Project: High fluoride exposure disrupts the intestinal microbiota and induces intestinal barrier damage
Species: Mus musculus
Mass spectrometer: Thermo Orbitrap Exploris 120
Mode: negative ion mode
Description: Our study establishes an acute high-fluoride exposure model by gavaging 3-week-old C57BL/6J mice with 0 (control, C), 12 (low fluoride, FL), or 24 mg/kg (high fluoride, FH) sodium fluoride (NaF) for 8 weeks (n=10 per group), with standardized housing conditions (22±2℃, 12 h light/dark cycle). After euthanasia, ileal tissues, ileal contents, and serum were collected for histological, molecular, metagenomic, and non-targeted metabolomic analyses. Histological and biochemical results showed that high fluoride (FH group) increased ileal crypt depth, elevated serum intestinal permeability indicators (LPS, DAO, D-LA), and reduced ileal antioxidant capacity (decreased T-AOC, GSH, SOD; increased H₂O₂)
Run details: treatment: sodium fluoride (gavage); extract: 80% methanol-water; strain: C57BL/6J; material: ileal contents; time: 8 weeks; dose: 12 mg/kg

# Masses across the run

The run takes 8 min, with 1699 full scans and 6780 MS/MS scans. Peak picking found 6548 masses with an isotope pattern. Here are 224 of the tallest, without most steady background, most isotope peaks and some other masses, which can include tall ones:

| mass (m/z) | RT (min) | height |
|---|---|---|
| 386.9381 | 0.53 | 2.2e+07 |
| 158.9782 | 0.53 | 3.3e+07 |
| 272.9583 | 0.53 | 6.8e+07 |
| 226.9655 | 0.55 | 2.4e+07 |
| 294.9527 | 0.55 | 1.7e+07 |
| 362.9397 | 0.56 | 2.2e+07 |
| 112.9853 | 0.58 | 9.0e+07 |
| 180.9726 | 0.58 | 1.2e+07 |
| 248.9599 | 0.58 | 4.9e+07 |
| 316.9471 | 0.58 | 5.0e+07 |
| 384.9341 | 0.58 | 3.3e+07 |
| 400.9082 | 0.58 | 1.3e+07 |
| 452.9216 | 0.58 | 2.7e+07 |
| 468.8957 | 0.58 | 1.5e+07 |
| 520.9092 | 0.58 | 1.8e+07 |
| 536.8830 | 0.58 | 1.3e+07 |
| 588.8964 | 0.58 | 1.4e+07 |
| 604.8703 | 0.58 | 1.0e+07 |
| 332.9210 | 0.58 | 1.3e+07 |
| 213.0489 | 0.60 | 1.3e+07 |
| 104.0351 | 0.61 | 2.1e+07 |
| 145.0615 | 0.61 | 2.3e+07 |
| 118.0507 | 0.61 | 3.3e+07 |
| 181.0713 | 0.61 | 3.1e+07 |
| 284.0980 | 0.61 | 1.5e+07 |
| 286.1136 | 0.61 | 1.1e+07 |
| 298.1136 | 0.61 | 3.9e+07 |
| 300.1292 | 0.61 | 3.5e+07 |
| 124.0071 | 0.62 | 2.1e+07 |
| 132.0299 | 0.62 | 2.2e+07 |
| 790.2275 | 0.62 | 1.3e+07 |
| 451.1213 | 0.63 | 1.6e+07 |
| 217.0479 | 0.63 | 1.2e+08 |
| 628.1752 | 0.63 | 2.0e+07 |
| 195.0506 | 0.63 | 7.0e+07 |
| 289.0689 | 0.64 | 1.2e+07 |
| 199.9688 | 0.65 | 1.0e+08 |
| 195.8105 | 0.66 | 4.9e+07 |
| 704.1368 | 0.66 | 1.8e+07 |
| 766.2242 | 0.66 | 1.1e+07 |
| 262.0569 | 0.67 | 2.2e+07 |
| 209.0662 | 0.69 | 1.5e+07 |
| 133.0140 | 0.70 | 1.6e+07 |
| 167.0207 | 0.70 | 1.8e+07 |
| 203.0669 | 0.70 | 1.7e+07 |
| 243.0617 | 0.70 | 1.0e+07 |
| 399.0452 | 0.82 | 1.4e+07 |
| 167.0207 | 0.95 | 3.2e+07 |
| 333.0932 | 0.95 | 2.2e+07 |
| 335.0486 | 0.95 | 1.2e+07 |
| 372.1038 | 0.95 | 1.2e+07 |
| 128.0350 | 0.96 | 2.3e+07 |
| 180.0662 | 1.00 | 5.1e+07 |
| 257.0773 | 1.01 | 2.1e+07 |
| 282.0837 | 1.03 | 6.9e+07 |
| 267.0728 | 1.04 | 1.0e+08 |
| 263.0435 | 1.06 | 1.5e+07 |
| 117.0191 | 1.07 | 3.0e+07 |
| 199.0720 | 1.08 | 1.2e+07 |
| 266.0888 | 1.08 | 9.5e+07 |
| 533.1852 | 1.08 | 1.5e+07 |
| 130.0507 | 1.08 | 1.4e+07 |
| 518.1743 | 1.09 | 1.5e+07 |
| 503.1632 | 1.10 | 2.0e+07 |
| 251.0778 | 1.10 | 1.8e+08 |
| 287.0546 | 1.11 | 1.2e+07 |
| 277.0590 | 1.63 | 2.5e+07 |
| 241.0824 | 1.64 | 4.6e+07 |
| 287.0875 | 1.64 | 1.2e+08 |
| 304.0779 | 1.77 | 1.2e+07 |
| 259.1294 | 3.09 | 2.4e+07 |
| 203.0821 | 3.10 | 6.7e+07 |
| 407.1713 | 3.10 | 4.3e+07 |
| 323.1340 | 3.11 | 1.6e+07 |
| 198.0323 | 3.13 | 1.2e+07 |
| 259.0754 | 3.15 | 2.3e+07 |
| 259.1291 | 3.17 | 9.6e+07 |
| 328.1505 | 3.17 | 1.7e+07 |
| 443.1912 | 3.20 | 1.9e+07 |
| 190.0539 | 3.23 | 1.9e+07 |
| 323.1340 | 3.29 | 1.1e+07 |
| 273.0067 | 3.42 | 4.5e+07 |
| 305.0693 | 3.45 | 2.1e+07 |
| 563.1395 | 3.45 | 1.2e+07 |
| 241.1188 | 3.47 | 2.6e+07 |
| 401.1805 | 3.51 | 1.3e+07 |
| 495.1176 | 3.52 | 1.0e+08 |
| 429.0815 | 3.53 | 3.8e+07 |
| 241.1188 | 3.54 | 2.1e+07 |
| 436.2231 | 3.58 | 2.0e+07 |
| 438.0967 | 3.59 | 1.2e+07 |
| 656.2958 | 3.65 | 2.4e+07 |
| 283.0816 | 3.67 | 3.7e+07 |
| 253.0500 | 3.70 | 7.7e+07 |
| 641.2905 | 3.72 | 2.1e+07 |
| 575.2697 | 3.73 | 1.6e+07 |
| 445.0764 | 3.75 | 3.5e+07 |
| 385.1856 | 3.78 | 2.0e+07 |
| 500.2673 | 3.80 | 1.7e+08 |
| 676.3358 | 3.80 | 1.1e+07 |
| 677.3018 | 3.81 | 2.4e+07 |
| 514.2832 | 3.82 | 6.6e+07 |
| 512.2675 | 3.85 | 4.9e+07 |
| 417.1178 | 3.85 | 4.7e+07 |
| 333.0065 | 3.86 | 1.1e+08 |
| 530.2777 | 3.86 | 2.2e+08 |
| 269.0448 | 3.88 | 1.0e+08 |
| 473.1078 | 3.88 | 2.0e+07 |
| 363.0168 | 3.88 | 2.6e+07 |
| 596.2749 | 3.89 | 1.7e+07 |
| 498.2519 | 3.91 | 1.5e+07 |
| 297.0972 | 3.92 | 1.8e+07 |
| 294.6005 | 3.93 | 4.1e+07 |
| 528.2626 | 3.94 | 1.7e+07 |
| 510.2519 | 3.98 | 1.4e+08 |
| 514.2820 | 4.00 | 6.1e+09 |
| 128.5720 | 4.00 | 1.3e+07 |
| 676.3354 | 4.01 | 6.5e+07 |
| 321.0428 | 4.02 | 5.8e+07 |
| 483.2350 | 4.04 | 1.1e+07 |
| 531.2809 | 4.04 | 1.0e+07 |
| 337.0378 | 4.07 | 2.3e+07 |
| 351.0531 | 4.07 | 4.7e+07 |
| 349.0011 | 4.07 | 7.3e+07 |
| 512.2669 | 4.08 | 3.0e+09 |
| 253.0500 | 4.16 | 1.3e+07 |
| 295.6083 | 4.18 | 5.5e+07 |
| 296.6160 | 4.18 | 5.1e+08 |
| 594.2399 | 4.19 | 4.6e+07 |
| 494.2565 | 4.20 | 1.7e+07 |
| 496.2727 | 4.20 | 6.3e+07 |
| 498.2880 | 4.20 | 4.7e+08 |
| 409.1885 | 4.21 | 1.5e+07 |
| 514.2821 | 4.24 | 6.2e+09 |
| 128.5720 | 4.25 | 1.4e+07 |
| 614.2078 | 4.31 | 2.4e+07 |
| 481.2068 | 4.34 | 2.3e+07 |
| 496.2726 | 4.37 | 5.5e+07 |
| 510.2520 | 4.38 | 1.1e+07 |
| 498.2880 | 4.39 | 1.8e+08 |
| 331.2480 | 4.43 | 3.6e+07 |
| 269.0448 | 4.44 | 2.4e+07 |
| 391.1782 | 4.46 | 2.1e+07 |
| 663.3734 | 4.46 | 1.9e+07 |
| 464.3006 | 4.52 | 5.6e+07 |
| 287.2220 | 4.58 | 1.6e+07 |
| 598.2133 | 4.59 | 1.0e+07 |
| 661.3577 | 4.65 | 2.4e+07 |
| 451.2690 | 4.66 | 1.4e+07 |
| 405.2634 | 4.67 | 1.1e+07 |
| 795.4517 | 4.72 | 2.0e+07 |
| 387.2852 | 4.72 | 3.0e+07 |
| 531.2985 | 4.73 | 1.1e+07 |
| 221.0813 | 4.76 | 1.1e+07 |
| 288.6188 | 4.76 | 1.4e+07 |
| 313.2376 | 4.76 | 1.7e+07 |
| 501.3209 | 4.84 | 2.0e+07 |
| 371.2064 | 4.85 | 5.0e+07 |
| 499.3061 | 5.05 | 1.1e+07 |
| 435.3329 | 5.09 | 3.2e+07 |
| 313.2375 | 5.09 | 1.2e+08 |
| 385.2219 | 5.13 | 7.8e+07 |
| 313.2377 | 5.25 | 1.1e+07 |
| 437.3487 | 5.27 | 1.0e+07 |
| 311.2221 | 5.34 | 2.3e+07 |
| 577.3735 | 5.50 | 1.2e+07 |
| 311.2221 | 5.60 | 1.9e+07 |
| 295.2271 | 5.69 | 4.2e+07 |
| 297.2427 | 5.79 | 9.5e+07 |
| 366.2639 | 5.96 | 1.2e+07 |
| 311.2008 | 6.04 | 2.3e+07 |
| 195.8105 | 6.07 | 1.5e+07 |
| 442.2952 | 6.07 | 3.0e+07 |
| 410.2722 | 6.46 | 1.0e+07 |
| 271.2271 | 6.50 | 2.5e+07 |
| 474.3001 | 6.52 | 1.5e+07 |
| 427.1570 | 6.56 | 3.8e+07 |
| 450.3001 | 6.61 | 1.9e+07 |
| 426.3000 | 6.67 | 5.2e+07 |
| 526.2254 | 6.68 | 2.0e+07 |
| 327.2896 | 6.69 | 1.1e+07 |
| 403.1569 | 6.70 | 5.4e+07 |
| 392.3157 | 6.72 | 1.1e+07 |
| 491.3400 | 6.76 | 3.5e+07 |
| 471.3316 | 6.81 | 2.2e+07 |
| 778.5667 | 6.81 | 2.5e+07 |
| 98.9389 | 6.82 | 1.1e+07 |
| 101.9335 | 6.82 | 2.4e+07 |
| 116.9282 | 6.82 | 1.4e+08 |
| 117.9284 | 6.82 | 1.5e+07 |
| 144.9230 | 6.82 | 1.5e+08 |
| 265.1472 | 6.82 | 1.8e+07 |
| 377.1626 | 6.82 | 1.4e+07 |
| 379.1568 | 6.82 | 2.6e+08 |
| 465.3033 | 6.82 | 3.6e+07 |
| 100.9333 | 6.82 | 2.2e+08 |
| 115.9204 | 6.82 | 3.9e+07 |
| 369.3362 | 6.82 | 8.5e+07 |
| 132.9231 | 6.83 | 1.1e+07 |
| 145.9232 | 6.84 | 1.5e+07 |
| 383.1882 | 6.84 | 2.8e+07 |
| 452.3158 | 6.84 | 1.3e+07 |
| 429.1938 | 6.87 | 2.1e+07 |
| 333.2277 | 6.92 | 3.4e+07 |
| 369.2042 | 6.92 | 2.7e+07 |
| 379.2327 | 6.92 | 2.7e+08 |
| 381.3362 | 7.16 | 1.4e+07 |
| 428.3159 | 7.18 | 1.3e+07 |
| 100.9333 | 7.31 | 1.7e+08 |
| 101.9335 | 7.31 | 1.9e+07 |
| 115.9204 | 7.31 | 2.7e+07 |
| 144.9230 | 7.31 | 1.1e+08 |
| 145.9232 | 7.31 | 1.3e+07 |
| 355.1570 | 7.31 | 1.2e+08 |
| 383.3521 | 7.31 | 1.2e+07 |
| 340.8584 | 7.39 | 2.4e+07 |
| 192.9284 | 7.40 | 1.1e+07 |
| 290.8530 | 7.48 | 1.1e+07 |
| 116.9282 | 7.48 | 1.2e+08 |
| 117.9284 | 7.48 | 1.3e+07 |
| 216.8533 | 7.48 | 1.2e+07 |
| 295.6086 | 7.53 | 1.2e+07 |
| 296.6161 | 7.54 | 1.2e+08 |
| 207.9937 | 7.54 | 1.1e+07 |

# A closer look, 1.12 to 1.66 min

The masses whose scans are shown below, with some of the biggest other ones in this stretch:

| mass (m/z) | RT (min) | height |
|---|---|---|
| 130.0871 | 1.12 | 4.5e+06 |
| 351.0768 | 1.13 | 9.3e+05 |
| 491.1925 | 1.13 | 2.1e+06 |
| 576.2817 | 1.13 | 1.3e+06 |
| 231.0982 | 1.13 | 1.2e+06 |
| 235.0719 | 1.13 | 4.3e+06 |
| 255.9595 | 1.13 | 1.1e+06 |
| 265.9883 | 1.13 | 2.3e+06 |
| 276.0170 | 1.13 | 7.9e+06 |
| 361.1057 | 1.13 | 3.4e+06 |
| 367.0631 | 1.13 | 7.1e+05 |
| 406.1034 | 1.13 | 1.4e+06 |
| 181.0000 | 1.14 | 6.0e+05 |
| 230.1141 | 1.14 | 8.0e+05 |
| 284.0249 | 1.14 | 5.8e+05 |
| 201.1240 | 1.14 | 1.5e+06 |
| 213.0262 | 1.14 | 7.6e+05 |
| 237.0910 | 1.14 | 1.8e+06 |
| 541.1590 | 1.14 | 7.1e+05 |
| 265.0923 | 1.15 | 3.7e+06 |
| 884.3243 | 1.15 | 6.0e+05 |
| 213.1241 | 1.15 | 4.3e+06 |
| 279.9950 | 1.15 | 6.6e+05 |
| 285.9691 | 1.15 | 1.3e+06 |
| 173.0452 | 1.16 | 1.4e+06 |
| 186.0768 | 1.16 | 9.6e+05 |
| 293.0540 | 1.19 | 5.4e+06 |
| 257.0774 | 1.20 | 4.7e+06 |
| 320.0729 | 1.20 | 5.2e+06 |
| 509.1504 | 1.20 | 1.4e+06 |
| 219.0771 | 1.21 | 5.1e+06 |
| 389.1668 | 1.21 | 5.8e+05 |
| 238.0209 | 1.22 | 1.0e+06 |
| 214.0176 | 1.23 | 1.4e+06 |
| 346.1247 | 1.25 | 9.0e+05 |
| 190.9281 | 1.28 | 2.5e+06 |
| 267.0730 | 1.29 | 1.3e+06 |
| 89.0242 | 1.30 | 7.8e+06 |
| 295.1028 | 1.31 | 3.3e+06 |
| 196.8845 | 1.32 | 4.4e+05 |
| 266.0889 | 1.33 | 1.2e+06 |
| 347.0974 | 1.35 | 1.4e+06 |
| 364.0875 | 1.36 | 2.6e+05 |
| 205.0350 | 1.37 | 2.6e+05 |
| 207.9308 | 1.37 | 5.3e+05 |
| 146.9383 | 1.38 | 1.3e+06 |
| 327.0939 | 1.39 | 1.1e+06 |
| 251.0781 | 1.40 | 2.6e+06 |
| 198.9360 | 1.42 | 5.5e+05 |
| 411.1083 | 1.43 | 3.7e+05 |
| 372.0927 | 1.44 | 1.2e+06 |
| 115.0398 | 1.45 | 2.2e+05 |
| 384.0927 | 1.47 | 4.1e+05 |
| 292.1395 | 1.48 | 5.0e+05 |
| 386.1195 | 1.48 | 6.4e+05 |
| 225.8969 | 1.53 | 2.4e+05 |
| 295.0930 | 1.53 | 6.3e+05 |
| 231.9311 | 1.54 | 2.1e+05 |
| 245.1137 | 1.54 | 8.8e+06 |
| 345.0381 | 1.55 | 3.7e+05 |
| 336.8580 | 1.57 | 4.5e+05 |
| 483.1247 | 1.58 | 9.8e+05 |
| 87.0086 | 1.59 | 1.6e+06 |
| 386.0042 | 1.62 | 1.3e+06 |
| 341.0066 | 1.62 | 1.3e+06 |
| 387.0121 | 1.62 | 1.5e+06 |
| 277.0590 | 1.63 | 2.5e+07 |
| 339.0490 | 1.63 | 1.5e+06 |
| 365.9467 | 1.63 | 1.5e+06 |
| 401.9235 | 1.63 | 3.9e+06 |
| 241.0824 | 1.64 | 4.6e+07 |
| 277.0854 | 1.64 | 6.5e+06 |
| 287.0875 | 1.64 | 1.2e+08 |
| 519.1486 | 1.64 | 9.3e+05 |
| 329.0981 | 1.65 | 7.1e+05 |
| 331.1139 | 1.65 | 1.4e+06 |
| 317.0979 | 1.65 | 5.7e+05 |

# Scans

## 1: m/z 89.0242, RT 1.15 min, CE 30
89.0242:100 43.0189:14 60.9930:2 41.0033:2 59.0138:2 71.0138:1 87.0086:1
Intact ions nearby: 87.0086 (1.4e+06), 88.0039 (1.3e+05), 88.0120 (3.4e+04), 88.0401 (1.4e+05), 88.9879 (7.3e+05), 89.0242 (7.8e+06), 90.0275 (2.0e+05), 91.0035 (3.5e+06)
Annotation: Ion formula C3H5O3-; adduct and structure open. Possibly formed in the source. Confidence 1.00.
Peak assignments: 41.0033: C2HO- (loss of CH4O2) | 43.0189: C2H3O- (loss of CH2O2) | 59.0138: C2H3O2- (loss of CH2O) | 60.9930: CHO3- (loss of C2H4) | 71.0138: C3H3O2- (loss of H2O) | 89.0242: C3H5O3- precursor

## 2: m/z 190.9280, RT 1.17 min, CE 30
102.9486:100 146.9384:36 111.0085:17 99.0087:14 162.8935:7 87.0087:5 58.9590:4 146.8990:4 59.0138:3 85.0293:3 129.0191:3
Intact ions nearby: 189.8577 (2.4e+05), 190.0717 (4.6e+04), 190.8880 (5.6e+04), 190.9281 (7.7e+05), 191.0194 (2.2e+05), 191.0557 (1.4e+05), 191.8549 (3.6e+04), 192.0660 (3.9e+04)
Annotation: Reads as inorganic or metal-containing ion. Confidence 0.80.

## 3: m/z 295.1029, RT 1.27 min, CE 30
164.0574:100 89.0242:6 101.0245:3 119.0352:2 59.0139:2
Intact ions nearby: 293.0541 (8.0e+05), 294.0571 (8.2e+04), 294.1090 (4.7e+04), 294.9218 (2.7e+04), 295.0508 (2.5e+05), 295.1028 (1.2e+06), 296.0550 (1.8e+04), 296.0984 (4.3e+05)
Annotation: Ion formula C11H19O9-; adduct and structure open. This scan alone may not settle the call. Some main peaks are unassigned, so the spectrum may be mixed.

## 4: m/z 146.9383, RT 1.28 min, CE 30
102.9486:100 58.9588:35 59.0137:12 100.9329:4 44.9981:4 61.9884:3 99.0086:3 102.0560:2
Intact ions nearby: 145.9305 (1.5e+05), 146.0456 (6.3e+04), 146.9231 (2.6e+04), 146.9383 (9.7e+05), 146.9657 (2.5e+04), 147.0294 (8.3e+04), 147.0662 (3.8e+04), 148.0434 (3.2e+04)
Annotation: Reads as iron adduct ion (FeC2H3O4-). Confidence 0.97.

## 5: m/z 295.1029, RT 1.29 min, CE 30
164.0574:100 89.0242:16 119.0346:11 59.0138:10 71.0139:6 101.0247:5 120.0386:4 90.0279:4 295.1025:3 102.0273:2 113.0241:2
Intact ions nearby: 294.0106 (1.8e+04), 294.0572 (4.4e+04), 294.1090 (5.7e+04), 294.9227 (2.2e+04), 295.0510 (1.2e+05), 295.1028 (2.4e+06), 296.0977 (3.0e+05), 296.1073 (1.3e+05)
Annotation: Ion formula C11H19O9-; adduct and structure open. This scan alone may not settle the call. Some main peaks are unassigned, so the spectrum may be mixed.

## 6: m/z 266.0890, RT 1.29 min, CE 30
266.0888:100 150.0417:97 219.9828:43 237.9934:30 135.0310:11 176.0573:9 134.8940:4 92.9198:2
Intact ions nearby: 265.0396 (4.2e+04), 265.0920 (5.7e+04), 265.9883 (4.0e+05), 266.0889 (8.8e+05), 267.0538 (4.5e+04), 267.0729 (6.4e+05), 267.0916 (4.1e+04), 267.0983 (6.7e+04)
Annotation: Tentatively 2'-Deoxyguanosine, N=c1nc(O)c2ncn(C3CC(O)C(CO)O3)c2[nH]1 (C10H13N5O4, [M-H]-). Confidence 0.64.
Possible structures for C10H13N5O4 [M-H]- (probability): 2'-Deoxyguanosine, N=c1nc(O)c2ncn(C3CC(O)C(CO)O3)c2[nH]1, p=0.64 | O=c1[nH]c(NC2CC(O)C(CO)O2)nc2nc[nH]c12, p=0.06 | something else, p=0.30
Peak assignments: 135.0310: C5H3N4O- | 150.0417: C5H4N5O- | 176.0573: C7H6N5O- (loss of C3H6O3) | 266.0888: C10H12N5O4- precursor

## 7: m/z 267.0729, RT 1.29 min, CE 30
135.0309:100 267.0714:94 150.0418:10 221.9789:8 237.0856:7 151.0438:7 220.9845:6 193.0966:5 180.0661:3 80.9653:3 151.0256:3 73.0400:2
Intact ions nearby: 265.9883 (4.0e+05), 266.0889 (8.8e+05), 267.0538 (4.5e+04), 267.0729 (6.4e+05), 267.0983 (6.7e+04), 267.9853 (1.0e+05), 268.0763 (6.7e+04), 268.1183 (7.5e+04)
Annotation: [M-H]- of C10H12N4O5; a weak lead is Inosine, O=c1nc[nH]c2c1ncn2C1OC(CO)C(O)C1O or something close to it. Confidence 0.55.
Possible structures for C10H12N4O5 [M-H]- (probability): Inosine, O=c1nc[nH]c2c1ncn2C1OC(CO)C(O)C1O, p=0.48 | Allopurinol riboside, OCC1OC(n2ncc3c(O)ncnc32)C(O)C1O, p=0.33 | something else, p=0.19
Peak assignments: 135.0309: C5H3N4O- | 267.0714: C10H11N4O5- precursor

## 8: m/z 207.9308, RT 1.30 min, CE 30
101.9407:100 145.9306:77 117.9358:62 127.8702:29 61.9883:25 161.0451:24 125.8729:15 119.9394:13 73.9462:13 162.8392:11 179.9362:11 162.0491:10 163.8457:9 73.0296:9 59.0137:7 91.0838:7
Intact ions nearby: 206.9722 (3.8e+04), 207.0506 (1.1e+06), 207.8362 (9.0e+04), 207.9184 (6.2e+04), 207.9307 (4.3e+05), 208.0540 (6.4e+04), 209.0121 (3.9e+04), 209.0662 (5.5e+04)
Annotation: Reads as inorganic or metal-containing ion. Confidence 0.80.

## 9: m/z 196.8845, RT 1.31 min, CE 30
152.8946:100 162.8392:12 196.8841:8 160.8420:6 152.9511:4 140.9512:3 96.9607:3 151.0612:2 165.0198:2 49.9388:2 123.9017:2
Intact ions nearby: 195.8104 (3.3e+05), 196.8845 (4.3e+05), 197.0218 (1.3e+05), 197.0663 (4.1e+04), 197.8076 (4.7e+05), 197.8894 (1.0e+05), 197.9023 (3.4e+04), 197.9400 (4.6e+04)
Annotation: Reads as inorganic or metal-containing ion. Confidence 0.80.

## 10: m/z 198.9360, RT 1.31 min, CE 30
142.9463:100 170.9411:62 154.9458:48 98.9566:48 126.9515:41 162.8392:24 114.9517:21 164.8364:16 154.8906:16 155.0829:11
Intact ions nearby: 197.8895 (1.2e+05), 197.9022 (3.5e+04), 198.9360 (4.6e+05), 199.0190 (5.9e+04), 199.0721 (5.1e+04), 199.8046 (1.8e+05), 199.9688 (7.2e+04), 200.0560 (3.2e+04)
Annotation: Reads as inorganic or metal-containing ion. Confidence 0.80.

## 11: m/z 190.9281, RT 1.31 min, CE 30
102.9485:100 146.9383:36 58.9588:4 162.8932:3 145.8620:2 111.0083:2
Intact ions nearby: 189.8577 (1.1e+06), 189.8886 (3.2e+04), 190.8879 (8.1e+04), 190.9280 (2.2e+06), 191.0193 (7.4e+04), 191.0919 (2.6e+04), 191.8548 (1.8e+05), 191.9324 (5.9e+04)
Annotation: Reads as inorganic or metal-containing ion. Confidence 0.80.

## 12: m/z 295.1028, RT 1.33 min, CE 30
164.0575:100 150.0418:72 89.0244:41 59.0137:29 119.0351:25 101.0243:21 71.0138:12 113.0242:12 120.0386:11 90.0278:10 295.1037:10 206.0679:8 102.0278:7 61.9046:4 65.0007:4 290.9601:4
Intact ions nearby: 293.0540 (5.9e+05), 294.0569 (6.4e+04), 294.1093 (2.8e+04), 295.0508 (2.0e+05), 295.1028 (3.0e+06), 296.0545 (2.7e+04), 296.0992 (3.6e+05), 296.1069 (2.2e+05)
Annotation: Ion formula C11H19O9-; adduct and structure open. This scan alone may not settle the call. Some main peaks are unassigned, so the spectrum may be mixed.

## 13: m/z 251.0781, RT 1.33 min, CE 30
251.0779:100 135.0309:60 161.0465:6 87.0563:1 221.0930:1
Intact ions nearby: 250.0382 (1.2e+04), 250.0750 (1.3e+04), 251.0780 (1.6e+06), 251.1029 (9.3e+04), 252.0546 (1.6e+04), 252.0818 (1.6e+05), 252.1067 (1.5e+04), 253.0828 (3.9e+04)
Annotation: Tentatively Deoxyinosine, O=c1[nH]cnc2c1ncn2C1CC(O)C(CO)O1 (C10H12N4O4, [M-H]-). Confidence 0.61.
Possible structures for C10H12N4O4 [M-H]- (probability): Deoxyinosine, O=c1[nH]cnc2c1ncn2C1CC(O)C(CO)O1, p=0.61 | 1-[4-hydroxy-5-(hydroxymethyl)oxolan-2-yl]-7H-purin-6-one, O=c1c2[nH]cnc2ncn1C1CC(O)C(CO)O1, p=0.03 | something else, p=0.36
Peak assignments: 135.0309: C5H3N4O- | 161.0465: C7H5N4O- (loss of C3H6O3) | 251.0779: C10H11N4O4- precursor

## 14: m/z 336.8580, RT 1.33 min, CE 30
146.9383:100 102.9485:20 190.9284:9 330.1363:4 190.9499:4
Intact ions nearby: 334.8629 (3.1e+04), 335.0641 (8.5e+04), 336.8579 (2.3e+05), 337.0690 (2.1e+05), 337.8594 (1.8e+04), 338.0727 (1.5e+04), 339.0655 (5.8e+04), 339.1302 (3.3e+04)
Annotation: Reads as inorganic or metal-containing ion. Confidence 0.80.

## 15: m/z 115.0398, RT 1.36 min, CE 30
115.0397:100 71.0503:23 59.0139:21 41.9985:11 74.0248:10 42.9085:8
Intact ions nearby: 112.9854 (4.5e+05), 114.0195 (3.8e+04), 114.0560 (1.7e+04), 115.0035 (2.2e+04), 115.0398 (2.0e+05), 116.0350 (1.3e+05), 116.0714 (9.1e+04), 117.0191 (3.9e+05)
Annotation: Likely formula C5H8O3 ([M-H]-, ion C5H7O3-). Confidence 0.88.
Peak assignments: 59.0139: C2H3O2- (loss of C3H4O) | 71.0503: C4H7O- (loss of CO2) | 115.0397: C5H7O3- precursor

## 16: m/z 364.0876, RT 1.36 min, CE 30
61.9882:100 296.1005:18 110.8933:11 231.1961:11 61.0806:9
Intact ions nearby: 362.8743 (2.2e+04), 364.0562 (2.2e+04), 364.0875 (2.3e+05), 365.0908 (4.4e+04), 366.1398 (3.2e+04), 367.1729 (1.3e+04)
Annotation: Tentative formulas, best first: C13H18NO11- 0.55. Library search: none.

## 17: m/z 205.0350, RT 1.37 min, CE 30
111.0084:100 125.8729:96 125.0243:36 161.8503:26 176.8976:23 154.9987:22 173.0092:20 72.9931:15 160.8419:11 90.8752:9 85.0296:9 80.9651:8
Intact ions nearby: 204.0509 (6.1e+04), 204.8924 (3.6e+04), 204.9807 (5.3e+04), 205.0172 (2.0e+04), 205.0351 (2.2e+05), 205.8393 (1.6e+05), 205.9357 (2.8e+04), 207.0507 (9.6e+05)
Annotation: Best ion formula, uncertain: C7H9O7-. Confidence 0.80.
Peak assignments: 72.9931: C2HO3- | 85.0296: C4H5O2- | 111.0084: C5H3O3- (loss of C2H6O4) | 125.0243: C6H5O3- (loss of CH4O4) | 173.0092: C6H5O6- (loss of CH4O)

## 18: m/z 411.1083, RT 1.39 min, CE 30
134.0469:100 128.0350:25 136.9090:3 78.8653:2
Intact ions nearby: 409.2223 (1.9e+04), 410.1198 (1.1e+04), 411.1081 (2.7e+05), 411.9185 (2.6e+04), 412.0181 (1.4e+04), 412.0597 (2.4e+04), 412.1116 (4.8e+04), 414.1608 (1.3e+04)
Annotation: Likely formula C15H20N6O6S ([M-H]-, ion C15H19N6O6S-). Confidence 0.88. Likely class: 5'-deoxyribonucleosides. This scan alone may not settle the call.
Peak assignments: 128.0350: C5H6NO3- | 134.0469: C5H4N5-

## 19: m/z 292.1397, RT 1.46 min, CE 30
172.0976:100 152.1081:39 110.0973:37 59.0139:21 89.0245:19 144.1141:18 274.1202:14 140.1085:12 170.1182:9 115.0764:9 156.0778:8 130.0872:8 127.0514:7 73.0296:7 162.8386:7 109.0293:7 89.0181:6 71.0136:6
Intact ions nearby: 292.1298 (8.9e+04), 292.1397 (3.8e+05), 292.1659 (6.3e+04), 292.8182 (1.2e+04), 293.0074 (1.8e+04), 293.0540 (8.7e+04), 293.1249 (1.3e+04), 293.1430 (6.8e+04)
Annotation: Likely formula C12H23NO7 ([M-H]-, ion C12H22NO7-). Confidence 0.97. Likely class: Carboxylic acids and derivatives.
Peak assignments: 59.0139: C2H3O2- | 71.0136: C3H3O2- | 73.0296: C3H5O2- | 89.0245: C3H5O3- | 109.0293: C6H5O2- | 110.0973: C7H12N- | 115.0764: C6H11O2- | 130.0872: C6H12NO2- | 140.1085: C8H14NO- | 152.1081: C9H14NO- | 170.1182: C9H16NO2- | 172.0976: C8H14NO3-

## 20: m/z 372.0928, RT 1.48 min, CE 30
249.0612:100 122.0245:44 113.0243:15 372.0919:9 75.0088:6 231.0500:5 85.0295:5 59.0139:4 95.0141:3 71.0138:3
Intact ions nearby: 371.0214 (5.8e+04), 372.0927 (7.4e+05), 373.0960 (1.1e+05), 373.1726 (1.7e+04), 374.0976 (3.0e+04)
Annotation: Ion formula C15H18NO10-; adduct and structure open. Confidence 1.00.
Peak assignments: 59.0139: C2H3O2- | 75.0088: C2H3O3- | 85.0295: C4H5O2- | 113.0243: C5H5O3- | 122.0245: C6H4NO2- | 231.0500: C9H11O7- | 249.0612: C9H13O8- | 372.0919: C15H18NO10- precursor

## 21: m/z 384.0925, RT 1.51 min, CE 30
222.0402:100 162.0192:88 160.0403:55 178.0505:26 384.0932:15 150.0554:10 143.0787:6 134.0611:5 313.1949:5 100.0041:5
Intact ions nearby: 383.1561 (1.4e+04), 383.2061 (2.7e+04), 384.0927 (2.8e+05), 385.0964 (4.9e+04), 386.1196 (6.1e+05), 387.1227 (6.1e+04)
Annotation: Likely formula C16H19NO10 ([M-H]-, ion C16H18NO10-). Confidence 0.99.
Possible structures for C16H19NO10 [M-H]- (probability): Zeanoside C, O=C(O)CC1(O)C(=O)Nc2c(OC3OC(CO)C(O)C(O)C3O)cccc21, p=0.24 | O=C(O)CC1(O)C(=O)Nc2ccc(OC3OC(CO)C(O)C(O)C3O)cc21, p=0.09 | something else, p=0.67
Peak assignments: 100.0041: C3H2NO3- | 134.0611: C8H8NO- | 150.0554: C8H8NO2- | 160.0403: C9H6NO2- | 178.0505: C9H8NO3- | 222.0402: C10H8NO5- | 384.0932: C16H18NO10- precursor

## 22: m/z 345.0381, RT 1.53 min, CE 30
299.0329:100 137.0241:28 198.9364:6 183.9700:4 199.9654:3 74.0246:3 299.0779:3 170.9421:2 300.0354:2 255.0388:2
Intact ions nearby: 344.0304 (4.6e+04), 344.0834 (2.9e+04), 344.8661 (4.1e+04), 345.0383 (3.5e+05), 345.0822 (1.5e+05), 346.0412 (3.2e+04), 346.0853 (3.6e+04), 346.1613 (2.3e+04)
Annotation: Losses from the precursor: CH2O2 to 299.0329. Tentative formulas, best first: C12H13N2O8S- 0.18. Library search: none.

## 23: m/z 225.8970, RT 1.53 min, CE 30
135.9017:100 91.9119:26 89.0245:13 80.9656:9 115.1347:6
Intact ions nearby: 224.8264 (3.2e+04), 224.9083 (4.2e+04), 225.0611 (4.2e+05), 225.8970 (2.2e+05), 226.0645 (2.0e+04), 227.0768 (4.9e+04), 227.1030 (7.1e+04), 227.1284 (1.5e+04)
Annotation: Reads as inorganic or metal-containing ion. Confidence 0.80.

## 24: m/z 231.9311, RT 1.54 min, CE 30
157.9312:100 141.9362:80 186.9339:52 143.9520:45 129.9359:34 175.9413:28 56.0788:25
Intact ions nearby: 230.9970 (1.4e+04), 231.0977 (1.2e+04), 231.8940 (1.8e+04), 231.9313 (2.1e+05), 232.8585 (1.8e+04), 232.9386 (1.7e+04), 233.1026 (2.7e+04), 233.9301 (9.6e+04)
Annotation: Reads as inorganic or metal-containing ion. Confidence 0.80.

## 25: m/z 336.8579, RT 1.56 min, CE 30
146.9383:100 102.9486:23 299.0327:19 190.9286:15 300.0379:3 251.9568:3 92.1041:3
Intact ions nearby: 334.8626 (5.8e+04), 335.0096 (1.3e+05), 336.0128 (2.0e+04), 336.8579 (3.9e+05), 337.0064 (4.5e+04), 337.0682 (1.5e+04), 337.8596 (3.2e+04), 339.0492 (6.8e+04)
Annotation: Reads as inorganic or metal-containing ion. Confidence 0.80.

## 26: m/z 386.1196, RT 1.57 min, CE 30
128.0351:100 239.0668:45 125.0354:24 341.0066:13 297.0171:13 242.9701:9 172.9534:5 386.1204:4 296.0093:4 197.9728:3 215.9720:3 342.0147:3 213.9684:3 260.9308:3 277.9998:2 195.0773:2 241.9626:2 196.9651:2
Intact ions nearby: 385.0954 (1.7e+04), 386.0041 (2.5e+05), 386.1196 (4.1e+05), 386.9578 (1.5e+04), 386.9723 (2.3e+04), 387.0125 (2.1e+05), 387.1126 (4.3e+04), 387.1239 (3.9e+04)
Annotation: Ion formula C15H20N3O9-; adduct and structure open. This scan alone may not settle the call. Confidence 0.97.
Peak assignments: 125.0354: C5H5N2O2- | 128.0351: C5H6NO3- | 239.0668: C10H11N2O5- | 386.1204: C15H20N3O9- precursor

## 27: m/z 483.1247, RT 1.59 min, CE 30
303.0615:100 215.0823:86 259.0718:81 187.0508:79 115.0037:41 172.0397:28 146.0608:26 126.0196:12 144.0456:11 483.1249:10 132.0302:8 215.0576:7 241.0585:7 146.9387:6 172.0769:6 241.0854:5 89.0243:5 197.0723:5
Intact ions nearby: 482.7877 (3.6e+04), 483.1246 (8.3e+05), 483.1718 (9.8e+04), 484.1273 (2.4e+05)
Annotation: [M-H]- of C20H24N2O12; a weak lead is O=C(O)CC(NC(=O)CC1(OC2OC(CO)C(O)C(O)C2O)C(=O)Nc2ccccc21)C(=O)O or something close to it. Confidence 0.64.
Peak assignments: 89.0243: C3H5O3- | 115.0037: C4H3O4- | 126.0196: C5H4NO3- | 132.0302: C4H6NO4- | 144.0456: C9H6NO- | 146.0608: C9H8NO- | 172.0397: C10H6NO2- | 172.0769: C11H10NO- | 187.0508: C10H7N2O2- | 197.0723: C12H9N2O- | 215.0823: C12H11N2O2- | 259.0718: C13H11N2O4- | 303.0615: C14H11N2O6- | 483.1249: C20H23N2O12- precursor

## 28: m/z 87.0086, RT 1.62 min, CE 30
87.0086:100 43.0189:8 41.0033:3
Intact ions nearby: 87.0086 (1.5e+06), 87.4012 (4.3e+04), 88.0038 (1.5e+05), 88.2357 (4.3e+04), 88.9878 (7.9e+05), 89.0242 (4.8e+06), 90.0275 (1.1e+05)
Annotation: Ion formula C3H3O3-; adduct and structure open. Confidence 1.00.
Peak assignments: 41.0033: C2HO- (loss of CH2O2) | 43.0189: C2H3O- (loss of CO2) | 87.0086: C3H3O3- precursor

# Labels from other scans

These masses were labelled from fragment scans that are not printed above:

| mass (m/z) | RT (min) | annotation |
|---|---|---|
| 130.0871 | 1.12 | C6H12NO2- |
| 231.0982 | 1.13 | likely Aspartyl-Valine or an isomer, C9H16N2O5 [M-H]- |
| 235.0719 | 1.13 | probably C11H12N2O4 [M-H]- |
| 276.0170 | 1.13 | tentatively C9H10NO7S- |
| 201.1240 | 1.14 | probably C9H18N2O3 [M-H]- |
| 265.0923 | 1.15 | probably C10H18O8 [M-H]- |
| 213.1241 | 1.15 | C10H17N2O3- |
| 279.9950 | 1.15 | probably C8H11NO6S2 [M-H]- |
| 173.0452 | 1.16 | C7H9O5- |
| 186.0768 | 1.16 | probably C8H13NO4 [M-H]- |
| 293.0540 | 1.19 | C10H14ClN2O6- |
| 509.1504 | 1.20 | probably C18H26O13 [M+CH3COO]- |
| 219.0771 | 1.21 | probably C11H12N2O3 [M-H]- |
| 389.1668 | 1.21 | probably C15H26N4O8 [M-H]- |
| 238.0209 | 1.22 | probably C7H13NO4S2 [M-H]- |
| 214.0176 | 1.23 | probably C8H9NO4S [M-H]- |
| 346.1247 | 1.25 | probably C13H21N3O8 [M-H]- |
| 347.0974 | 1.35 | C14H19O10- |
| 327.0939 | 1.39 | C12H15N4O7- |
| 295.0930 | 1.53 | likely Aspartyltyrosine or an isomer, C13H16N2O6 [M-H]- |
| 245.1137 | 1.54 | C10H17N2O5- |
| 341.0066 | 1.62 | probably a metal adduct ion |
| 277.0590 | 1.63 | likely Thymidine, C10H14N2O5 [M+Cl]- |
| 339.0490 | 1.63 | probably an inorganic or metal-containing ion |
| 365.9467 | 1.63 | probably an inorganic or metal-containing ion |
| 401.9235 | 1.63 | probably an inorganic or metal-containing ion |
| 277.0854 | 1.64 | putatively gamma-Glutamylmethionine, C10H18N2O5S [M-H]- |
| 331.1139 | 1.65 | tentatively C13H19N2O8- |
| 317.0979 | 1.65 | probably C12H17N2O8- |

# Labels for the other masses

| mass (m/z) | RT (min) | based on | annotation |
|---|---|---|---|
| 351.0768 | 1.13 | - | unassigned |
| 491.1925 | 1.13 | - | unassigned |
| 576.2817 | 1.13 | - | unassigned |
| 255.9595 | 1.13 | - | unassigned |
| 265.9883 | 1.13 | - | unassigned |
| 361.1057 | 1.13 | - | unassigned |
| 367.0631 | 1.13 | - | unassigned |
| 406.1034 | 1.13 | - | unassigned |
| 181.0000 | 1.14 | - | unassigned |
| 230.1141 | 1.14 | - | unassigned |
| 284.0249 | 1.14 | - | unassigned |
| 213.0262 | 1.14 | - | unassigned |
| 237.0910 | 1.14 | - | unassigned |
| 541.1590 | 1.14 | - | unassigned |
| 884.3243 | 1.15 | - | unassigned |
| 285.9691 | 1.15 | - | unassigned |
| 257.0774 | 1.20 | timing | probably [M-H]- of the molecule that gives 293.0540 (C10H14N2O6) |
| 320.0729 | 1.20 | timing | probably [M+NO3]- of the molecule that gives 293.0540 (C10H14N2O6) |
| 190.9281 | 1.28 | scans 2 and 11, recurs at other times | probably an inorganic or metal-containing ion (perhaps background, or a peak's tail) |
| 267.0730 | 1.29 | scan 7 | tentatively Inosine or an isomer, C10H12N4O5 [M-H]- |
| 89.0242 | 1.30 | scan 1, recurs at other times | C3H5O3- (perhaps background, or a peak's tail) |
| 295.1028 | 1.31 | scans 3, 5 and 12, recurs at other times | probably C11H19O9- (the spectrum may be mixed) (perhaps background, or a peak's tail) |
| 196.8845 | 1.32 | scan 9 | probably an inorganic or metal-containing ion |
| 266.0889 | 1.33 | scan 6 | tentatively 2'-Deoxyguanosine, C10H13N5O4 [M-H]- |
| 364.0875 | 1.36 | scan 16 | unassigned |
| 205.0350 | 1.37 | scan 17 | tentatively C7H9O7- |
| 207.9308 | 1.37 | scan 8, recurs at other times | probably an inorganic or metal-containing ion (perhaps background, or a peak's tail) |
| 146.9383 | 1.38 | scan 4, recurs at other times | probably an iron adduct ion (perhaps background, or a peak's tail) |
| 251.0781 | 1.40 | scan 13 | tentatively Deoxyinosine, C10H12N4O4 [M-H]- |
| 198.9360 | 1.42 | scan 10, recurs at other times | probably an inorganic or metal-containing ion (perhaps background, or a peak's tail) |
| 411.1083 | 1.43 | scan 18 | probably C15H20N6O6S [M-H]- |
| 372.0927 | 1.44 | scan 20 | C15H18NO10- |
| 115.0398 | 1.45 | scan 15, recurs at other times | probably C5H8O3 [M-H]- (perhaps background, or a peak's tail) |
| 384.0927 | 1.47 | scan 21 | probably C16H19NO10 [M-H]- |
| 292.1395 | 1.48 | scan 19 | probably C12H23NO7 [M-H]- |
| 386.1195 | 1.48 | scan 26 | probably C15H20N3O9- |
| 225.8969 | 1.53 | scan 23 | probably an inorganic or metal-containing ion |
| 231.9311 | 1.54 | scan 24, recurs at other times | probably an inorganic or metal-containing ion (perhaps background, or a peak's tail) |
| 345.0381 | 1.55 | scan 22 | unassigned |
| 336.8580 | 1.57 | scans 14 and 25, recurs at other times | probably an inorganic or metal-containing ion (perhaps background, or a peak's tail) |
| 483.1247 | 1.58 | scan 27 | tentatively O=C(O)CC(NC(=O)CC1(OC2OC(CO)C(O)C(O)C2O)C(=O)Nc2ccccc21)C(=O)O or an isomer, C20H24N2O12 [M-H]- |
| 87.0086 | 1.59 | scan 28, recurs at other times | C3H3O3- (perhaps background, or a peak's tail) |
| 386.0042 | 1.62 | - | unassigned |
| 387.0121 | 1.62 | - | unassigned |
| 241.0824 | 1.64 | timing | probably [M-H]- of the molecule that gives 277.0590 (likely Thymidine) |
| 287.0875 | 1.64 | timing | probably [M+HCOO]- of the molecule that gives 277.0590 (likely Thymidine) |
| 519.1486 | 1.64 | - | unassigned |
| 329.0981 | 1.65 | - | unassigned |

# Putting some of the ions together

- At 1.19 min, 3 masses probably come from one molecule, C10H14N2O6: 293.0540 [M+Cl]-, 257.0774 [M-H]- and 320.0729 [M+NO3]-.
- At 1.63 min, 3 masses probably come from one molecule, likely Thymidine (C10H14N2O5): 277.0590 [M+Cl]-, 241.0824 [M-H]- and 287.0875 [M+HCOO]-.